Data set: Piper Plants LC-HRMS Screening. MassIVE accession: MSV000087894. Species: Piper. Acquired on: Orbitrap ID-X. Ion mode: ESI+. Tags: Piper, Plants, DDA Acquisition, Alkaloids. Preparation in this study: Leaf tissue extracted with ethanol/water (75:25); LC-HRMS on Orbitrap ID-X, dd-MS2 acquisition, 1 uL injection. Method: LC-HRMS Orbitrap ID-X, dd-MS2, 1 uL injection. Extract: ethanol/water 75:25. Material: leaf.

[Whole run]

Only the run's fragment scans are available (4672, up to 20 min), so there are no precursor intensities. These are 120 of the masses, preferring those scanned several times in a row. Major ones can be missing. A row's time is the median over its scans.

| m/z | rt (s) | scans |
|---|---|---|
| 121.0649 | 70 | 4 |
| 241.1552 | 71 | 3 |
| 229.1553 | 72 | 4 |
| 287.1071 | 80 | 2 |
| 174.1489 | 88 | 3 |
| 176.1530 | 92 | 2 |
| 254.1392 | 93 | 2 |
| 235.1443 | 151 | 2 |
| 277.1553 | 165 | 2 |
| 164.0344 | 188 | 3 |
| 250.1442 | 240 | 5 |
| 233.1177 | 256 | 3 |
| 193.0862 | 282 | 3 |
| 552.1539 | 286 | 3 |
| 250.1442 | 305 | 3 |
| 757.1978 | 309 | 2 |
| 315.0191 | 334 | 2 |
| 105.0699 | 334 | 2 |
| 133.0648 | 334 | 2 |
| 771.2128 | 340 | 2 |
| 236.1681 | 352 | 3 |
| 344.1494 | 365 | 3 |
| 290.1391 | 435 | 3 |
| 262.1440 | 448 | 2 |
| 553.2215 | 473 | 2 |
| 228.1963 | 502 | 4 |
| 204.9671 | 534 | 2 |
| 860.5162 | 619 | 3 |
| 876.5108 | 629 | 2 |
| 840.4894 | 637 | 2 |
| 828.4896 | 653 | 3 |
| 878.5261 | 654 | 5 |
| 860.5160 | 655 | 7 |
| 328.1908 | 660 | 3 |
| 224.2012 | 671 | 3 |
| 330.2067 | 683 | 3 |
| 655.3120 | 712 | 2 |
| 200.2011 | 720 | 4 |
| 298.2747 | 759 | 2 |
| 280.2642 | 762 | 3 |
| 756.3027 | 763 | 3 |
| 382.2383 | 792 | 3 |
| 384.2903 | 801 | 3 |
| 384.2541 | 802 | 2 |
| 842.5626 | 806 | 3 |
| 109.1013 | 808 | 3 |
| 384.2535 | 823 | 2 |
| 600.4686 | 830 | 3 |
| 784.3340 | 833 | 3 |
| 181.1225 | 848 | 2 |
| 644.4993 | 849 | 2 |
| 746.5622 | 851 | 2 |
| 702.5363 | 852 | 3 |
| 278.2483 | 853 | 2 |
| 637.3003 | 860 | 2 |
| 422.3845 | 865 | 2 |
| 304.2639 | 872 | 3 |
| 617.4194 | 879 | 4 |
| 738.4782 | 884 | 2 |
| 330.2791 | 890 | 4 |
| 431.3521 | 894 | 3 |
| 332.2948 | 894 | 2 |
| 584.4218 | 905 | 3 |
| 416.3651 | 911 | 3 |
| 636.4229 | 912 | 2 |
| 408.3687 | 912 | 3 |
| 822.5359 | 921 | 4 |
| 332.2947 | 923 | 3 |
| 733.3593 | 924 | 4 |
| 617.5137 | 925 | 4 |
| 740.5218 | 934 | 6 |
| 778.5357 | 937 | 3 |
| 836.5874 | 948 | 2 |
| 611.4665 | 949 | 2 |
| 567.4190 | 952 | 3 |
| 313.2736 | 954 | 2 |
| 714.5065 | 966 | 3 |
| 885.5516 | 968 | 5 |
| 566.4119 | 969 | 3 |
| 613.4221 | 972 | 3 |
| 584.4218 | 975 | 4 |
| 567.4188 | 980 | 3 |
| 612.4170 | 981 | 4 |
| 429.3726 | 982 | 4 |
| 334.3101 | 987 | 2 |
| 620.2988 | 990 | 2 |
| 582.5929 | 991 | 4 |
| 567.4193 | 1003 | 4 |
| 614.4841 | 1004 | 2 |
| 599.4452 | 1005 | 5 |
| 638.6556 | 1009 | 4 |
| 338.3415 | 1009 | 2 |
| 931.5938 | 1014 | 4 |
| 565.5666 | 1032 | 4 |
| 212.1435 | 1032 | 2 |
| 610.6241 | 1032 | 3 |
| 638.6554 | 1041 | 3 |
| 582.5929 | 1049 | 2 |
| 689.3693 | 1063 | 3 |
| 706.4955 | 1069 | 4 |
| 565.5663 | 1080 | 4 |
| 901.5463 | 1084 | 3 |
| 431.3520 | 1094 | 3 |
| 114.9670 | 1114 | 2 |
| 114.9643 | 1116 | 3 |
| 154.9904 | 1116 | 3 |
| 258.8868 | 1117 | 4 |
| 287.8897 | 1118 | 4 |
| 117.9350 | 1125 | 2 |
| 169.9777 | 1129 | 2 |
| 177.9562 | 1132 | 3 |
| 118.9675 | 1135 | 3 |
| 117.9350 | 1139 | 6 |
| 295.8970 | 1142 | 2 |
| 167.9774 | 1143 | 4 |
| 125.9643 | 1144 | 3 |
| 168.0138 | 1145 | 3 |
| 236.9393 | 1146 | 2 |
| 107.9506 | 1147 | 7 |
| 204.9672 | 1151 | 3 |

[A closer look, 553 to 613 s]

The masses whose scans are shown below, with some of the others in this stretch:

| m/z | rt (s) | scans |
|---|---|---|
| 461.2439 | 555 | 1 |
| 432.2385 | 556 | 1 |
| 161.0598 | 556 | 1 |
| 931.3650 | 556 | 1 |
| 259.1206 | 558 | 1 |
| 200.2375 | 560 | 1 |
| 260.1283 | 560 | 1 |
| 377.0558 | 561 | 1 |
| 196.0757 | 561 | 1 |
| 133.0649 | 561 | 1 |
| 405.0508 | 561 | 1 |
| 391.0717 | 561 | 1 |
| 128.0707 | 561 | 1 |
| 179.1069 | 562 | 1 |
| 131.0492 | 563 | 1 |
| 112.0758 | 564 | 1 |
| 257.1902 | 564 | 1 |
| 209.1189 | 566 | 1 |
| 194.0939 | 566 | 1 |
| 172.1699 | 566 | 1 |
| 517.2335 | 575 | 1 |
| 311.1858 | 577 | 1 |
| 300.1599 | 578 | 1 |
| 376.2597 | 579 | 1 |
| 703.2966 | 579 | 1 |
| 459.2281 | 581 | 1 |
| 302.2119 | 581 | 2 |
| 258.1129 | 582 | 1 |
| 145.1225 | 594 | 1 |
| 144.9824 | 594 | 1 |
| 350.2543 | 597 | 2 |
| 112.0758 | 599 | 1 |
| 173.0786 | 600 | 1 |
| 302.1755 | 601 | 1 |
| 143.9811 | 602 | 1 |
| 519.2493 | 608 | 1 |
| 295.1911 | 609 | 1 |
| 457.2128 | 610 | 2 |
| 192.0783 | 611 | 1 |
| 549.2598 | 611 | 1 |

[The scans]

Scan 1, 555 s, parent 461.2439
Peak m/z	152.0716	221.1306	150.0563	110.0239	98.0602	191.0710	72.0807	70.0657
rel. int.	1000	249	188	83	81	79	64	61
Fragments with one fitting formula: 110.0239 C5H4NO2+, 98.0602 C5H8NO+, 72.0807 C4H10N+, 70.0657 C4H8N+.

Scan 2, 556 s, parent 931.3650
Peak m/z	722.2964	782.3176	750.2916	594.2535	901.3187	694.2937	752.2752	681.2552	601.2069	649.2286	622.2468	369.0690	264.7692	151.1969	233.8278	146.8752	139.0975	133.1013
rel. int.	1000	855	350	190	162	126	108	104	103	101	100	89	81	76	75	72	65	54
Fragments with one fitting formula: 139.0975 C6H11N4+, 133.1013 C10H13+.

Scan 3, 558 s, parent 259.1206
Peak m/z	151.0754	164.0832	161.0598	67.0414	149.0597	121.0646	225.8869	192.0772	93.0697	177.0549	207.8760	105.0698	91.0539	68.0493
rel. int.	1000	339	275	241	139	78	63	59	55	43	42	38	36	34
Fragments with one fitting formula: 151.0754 C9H11O2+, 121.0646 C8H9O+, 93.0697 C7H9+.

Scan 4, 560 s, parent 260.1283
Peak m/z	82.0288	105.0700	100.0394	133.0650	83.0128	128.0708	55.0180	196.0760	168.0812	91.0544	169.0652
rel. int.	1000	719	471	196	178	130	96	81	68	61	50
Ion C15H18NO3+, likely [M+H]+ of C15H17NO3; structure open. Confidence 0.85.
Possible structures for C15H17NO3 [M+H]+ (probability):
  2-ethoxy-1-(3-phenylpropanoyl)-2H-pyrrol-5-one, CCOC1C=CC(=O)N1C(=O)CCc1ccccc1 (10%)
  not listed (90%)
Peak formulas, by exact mass:
  196.0760 = C13H10NO+
  169.0652 = C12H9O+
  168.0812 = C12H10N+
  133.0650 = C9H9O+
  128.0708 = C6H10NO2+
  105.0700 = C8H9+
  100.0394 = C4H6NO2+
  91.0544 = C7H7+
  83.0128 = C4H3O2+
  82.0288 = C4H4NO+
  55.0180 = C3H3O+

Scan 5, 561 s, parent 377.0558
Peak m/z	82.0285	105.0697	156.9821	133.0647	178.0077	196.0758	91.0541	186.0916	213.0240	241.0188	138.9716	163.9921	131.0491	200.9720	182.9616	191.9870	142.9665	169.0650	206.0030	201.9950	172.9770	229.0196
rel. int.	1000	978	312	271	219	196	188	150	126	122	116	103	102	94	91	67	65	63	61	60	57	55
Fragments with one fitting formula: 105.0697 C8H9+, 91.0541 C7H7+, 82.0285 C4H4NO+. Formula candidates: C15H13N4O6S+ 0.28.

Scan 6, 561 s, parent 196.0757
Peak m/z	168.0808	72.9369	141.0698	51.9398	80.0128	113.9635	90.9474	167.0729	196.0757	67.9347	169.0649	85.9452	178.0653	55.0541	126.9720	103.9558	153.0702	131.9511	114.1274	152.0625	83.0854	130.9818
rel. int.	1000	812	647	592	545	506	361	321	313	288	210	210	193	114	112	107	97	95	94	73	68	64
Tentative composition C13H10NO+.

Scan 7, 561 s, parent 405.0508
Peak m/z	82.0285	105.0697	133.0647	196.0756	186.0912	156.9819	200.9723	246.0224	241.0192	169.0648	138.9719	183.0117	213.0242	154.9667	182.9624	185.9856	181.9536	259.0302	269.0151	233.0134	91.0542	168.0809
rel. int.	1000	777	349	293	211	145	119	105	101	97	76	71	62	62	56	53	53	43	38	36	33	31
Fragments with one fitting formula: 105.0697 C8H9+, 82.0285 C4H4NO+. Formula candidates: C16H13N4O7S+ 0.20.

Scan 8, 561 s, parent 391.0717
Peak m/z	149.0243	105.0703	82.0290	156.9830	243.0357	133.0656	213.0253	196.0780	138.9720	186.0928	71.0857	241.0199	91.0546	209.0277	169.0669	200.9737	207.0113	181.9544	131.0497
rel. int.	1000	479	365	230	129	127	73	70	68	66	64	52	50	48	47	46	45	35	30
Fragments with one fitting formula: 105.0703 C8H9+, 82.0290 C4H4NO+, 71.0857 C5H11+.

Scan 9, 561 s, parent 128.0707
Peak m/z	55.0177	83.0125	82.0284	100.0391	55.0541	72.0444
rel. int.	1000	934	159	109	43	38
Ion formula C6H10NO2+; adduct and structure open. Confidence 1.00.
Peak formulas, by exact mass:
  100.0391 = C4H6NO2+
  83.0125 = C4H3O2+
  82.0284 = C4H4NO+
  55.0541 = C4H7+
  55.0177 = C3H3O+

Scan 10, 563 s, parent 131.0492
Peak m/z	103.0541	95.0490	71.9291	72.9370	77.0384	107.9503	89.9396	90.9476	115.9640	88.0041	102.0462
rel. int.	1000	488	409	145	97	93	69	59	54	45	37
Ion formula C9H7O+; adduct and structure open.

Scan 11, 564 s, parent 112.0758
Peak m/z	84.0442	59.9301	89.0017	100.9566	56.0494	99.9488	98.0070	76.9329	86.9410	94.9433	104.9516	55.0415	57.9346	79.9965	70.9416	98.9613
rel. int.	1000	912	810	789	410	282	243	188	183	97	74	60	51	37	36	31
Ion formula C6H10NO+; adduct and structure open. Some main peaks are unassigned, so the spectrum may be mixed.

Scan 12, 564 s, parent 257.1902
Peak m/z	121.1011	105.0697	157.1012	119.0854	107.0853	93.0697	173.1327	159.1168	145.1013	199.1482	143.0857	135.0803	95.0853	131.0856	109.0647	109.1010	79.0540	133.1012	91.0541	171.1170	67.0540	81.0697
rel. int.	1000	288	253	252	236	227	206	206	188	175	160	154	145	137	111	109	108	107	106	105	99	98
Ion formula C18H25O+; adduct and structure open. Confidence 1.00. Class: Prenol lipids.
Peak formulas, by exact mass:
  199.1482 = C15H19+
  173.1327 = C13H17+
  171.1170 = C13H15+
  159.1168 = C12H15+
  157.1012 = C12H13+
  145.1013 = C11H13+
  143.0857 = C11H11+
  135.0803 = C9H11O+
  133.1012 = C10H13+
  131.0856 = C10H11+
  121.1011 = C9H13+
  119.0854 = C9H11+
  109.1010 = C8H13+
  109.0647 = C7H9O+
  107.0853 = C8H11+
  105.0697 = C8H9+
  95.0853 = C7H11+
  93.0697 = C7H9+
  91.0541 = C7H7+
  81.0697 = C6H9+
  79.0540 = C6H7+
  67.0540 = C5H7+

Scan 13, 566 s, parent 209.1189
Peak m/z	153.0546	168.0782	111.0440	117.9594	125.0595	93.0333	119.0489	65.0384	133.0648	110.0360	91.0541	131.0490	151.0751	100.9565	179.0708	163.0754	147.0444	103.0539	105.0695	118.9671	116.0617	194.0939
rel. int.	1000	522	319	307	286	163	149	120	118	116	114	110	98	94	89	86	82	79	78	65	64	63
Fragments with one fitting formula: 153.0546 C8H9O3+, 125.0595 C7H9O2+, 111.0440 C6H7O2+, 103.0539 C8H7+, 93.0333 C6H5O+, 91.0541 C7H7+, 65.0384 C5H5+.

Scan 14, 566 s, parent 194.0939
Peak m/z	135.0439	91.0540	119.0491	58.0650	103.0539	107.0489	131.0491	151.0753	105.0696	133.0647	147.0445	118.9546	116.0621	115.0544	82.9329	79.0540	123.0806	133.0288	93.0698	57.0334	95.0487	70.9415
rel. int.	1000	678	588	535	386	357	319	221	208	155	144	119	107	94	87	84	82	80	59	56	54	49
Fragments with one fitting formula: 151.0753 C9H11O2+, 123.0806 C8H11O+, 115.0544 C9H7+, 107.0489 C7H7O+, 105.0696 C8H9+, 103.0539 C8H7+, 95.0487 C6H7O+, 93.0698 C7H9+, 91.0540 C7H7+, 79.0540 C6H7+, 58.0650 C3H8N+, 57.0334 C3H5O+.

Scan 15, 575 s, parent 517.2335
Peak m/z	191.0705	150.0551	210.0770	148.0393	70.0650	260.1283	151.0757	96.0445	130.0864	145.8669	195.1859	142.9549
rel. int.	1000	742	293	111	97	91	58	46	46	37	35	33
Tentative composition C30H33N2O6+. A better scan would help confirm this. Confidence 0.73.
Peak formulas, by exact mass:
  260.1283 = C15H18NO3+
  191.0705 = C11H11O3+
  151.0757 = C9H11O2+
  150.0551 = C8H8NO2+
  148.0393 = C8H6NO2+
  130.0864 = C6H12NO2+
  96.0445 = C5H6NO+
  70.0650 = C4H8N+

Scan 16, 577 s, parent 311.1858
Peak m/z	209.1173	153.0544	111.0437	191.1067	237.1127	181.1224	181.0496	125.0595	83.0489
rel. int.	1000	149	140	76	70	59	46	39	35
Ion formula C17H27O5+; adduct and structure open. Confidence 0.97.
Peak formulas, by exact mass:
  237.1127 = C13H17O4+
  209.1173 = C12H17O3+
  191.1067 = C12H15O2+
  181.1224 = C11H17O2+
  181.0496 = C9H9O4+
  153.0544 = C8H9O3+
  111.0437 = C6H7O2+

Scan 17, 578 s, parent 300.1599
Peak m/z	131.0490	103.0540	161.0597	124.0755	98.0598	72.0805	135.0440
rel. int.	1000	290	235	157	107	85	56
Ion C18H22NO3+, likely [M+H]+ of C18H21NO3; structure open. Confidence 0.97. Class: Benzodioxoles.
Peak formulas, by exact mass:
  161.0597 = C10H9O2+
  135.0440 = C8H7O2+
  131.0490 = C9H7O+
  124.0755 = C7H10NO+
  103.0540 = C8H7+
  98.0598 = C5H8NO+
  72.0805 = C4H10N+

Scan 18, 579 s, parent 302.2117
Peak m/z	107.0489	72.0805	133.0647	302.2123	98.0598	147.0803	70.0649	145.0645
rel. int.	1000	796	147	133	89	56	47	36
Ion formula C19H28NO2+; adduct and structure open. Confidence 1.00.
Peak formulas, by exact mass:
  302.2123 = C19H28NO2+ precursor
  147.0803 = C10H11O+
  133.0647 = C9H9O+
  107.0489 = C7H7O+
  98.0598 = C5H8NO+
  72.0805 = C4H10N+
  70.0649 = C4H8N+

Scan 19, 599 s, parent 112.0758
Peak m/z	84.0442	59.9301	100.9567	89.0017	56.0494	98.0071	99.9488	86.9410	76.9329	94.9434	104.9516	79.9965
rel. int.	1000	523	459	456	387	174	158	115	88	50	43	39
Ion formula C6H10NO+; adduct and structure open. Some main peaks are unassigned, so the spectrum may be mixed.

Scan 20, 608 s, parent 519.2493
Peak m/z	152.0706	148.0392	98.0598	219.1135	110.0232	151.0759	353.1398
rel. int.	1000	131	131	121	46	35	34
Fragments with one fitting formula: 152.0706 C8H10NO2+, 98.0598 C5H8NO+.

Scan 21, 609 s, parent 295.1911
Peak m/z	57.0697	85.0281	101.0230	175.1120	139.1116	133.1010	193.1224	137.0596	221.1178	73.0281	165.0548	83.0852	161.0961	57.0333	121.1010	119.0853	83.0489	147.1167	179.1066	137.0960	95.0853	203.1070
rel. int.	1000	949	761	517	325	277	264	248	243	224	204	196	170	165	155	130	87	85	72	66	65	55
Ion formula C17H27O4+; adduct and structure open. Confidence 1.00.
Peak formulas, by exact mass:
  221.1178 = C13H17O3+
  193.1224 = C12H17O2+
  179.1066 = C11H15O2+
  175.1120 = C12H15O+
  165.0548 = C9H9O3+
  161.0961 = C11H13O+
  147.1167 = C11H15+
  139.1116 = C9H15O+
  137.0960 = C9H13O+
  137.0596 = C8H9O2+
  133.1010 = C10H13+
  121.1010 = C9H13+
  119.0853 = C9H11+
  101.0230 = C4H5O3+
  95.0853 = C7H11+
  85.0281 = C4H5O2+
  83.0852 = C6H11+
  83.0489 = C5H7O+
  73.0281 = C3H5O2+
  57.0697 = C4H9+
  57.0333 = C3H5O+

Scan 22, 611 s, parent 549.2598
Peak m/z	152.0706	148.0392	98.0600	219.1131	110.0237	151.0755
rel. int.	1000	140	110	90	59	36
Fragments with one fitting formula: 152.0706 C8H10NO2+, 110.0237 C5H4NO2+, 98.0600 C5H8NO+. Formula candidates: C23H41N4O9S+ 0.09.

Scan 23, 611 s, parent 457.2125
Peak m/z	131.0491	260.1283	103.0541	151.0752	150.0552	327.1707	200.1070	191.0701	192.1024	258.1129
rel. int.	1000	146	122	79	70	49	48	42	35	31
Formula candidates: C28H29N2O4+ 0.77. Top candidate: [M+H]+ of C28H28N2O4. If C28H29N2O4+: peaks explained: 327.1707 C19H23N2O3+, 260.1283 C15H18NO3+, 200.1070 C13H14NO+, 191.0701 C11H11O3+, 151.0752 C9H11O2+, 150.0552 C8H8NO2+, 131.0491 C9H7O+, 103.0541 C8H7+.

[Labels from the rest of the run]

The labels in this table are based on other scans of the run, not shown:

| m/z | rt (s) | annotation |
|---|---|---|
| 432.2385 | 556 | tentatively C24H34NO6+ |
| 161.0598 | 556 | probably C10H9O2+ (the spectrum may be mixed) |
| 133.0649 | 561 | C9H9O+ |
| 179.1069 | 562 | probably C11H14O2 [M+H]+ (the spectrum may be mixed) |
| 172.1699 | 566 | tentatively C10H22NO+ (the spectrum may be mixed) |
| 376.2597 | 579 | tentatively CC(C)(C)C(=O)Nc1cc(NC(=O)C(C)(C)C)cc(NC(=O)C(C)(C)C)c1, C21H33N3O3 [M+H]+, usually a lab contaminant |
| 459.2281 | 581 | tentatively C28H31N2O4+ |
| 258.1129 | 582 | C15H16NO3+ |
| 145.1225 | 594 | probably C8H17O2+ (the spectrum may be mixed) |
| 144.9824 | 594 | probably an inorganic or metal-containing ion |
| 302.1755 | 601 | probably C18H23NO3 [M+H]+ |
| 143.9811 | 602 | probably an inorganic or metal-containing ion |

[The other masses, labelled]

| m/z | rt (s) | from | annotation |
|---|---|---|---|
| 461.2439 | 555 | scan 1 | unknown |
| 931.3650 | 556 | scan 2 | unknown |
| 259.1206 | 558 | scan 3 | unknown |
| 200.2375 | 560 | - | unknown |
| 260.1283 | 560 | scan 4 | probably C15H17NO3 [M+H]+ |
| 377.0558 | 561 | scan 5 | unknown |
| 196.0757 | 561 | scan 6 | tentatively C13H10NO+ |
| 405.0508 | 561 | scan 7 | unknown |
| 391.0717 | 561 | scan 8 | unknown |
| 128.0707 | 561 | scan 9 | C6H10NO2+ |
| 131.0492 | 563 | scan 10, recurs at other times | probably C9H7O+ (perhaps background, or a peak's tail) |
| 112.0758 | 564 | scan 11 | probably C6H10NO+ (the spectrum may be mixed) |
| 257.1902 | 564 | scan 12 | C18H25O+ |
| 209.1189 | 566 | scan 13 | unknown |
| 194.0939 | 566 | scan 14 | unknown |
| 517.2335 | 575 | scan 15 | tentatively C30H33N2O6+ |
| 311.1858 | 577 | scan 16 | C17H27O5+ |
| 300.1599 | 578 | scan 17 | probably C18H21NO3 [M+H]+ |
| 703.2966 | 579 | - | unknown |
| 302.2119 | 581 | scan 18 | C19H28NO2+ |
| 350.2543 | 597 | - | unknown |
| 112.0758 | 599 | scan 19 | probably C6H10NO+ (the spectrum may be mixed) |
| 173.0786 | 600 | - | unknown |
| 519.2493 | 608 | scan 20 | unknown |
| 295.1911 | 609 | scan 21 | C17H27O4+ |
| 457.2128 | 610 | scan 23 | unknown |
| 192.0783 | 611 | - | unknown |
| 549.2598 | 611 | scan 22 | unknown |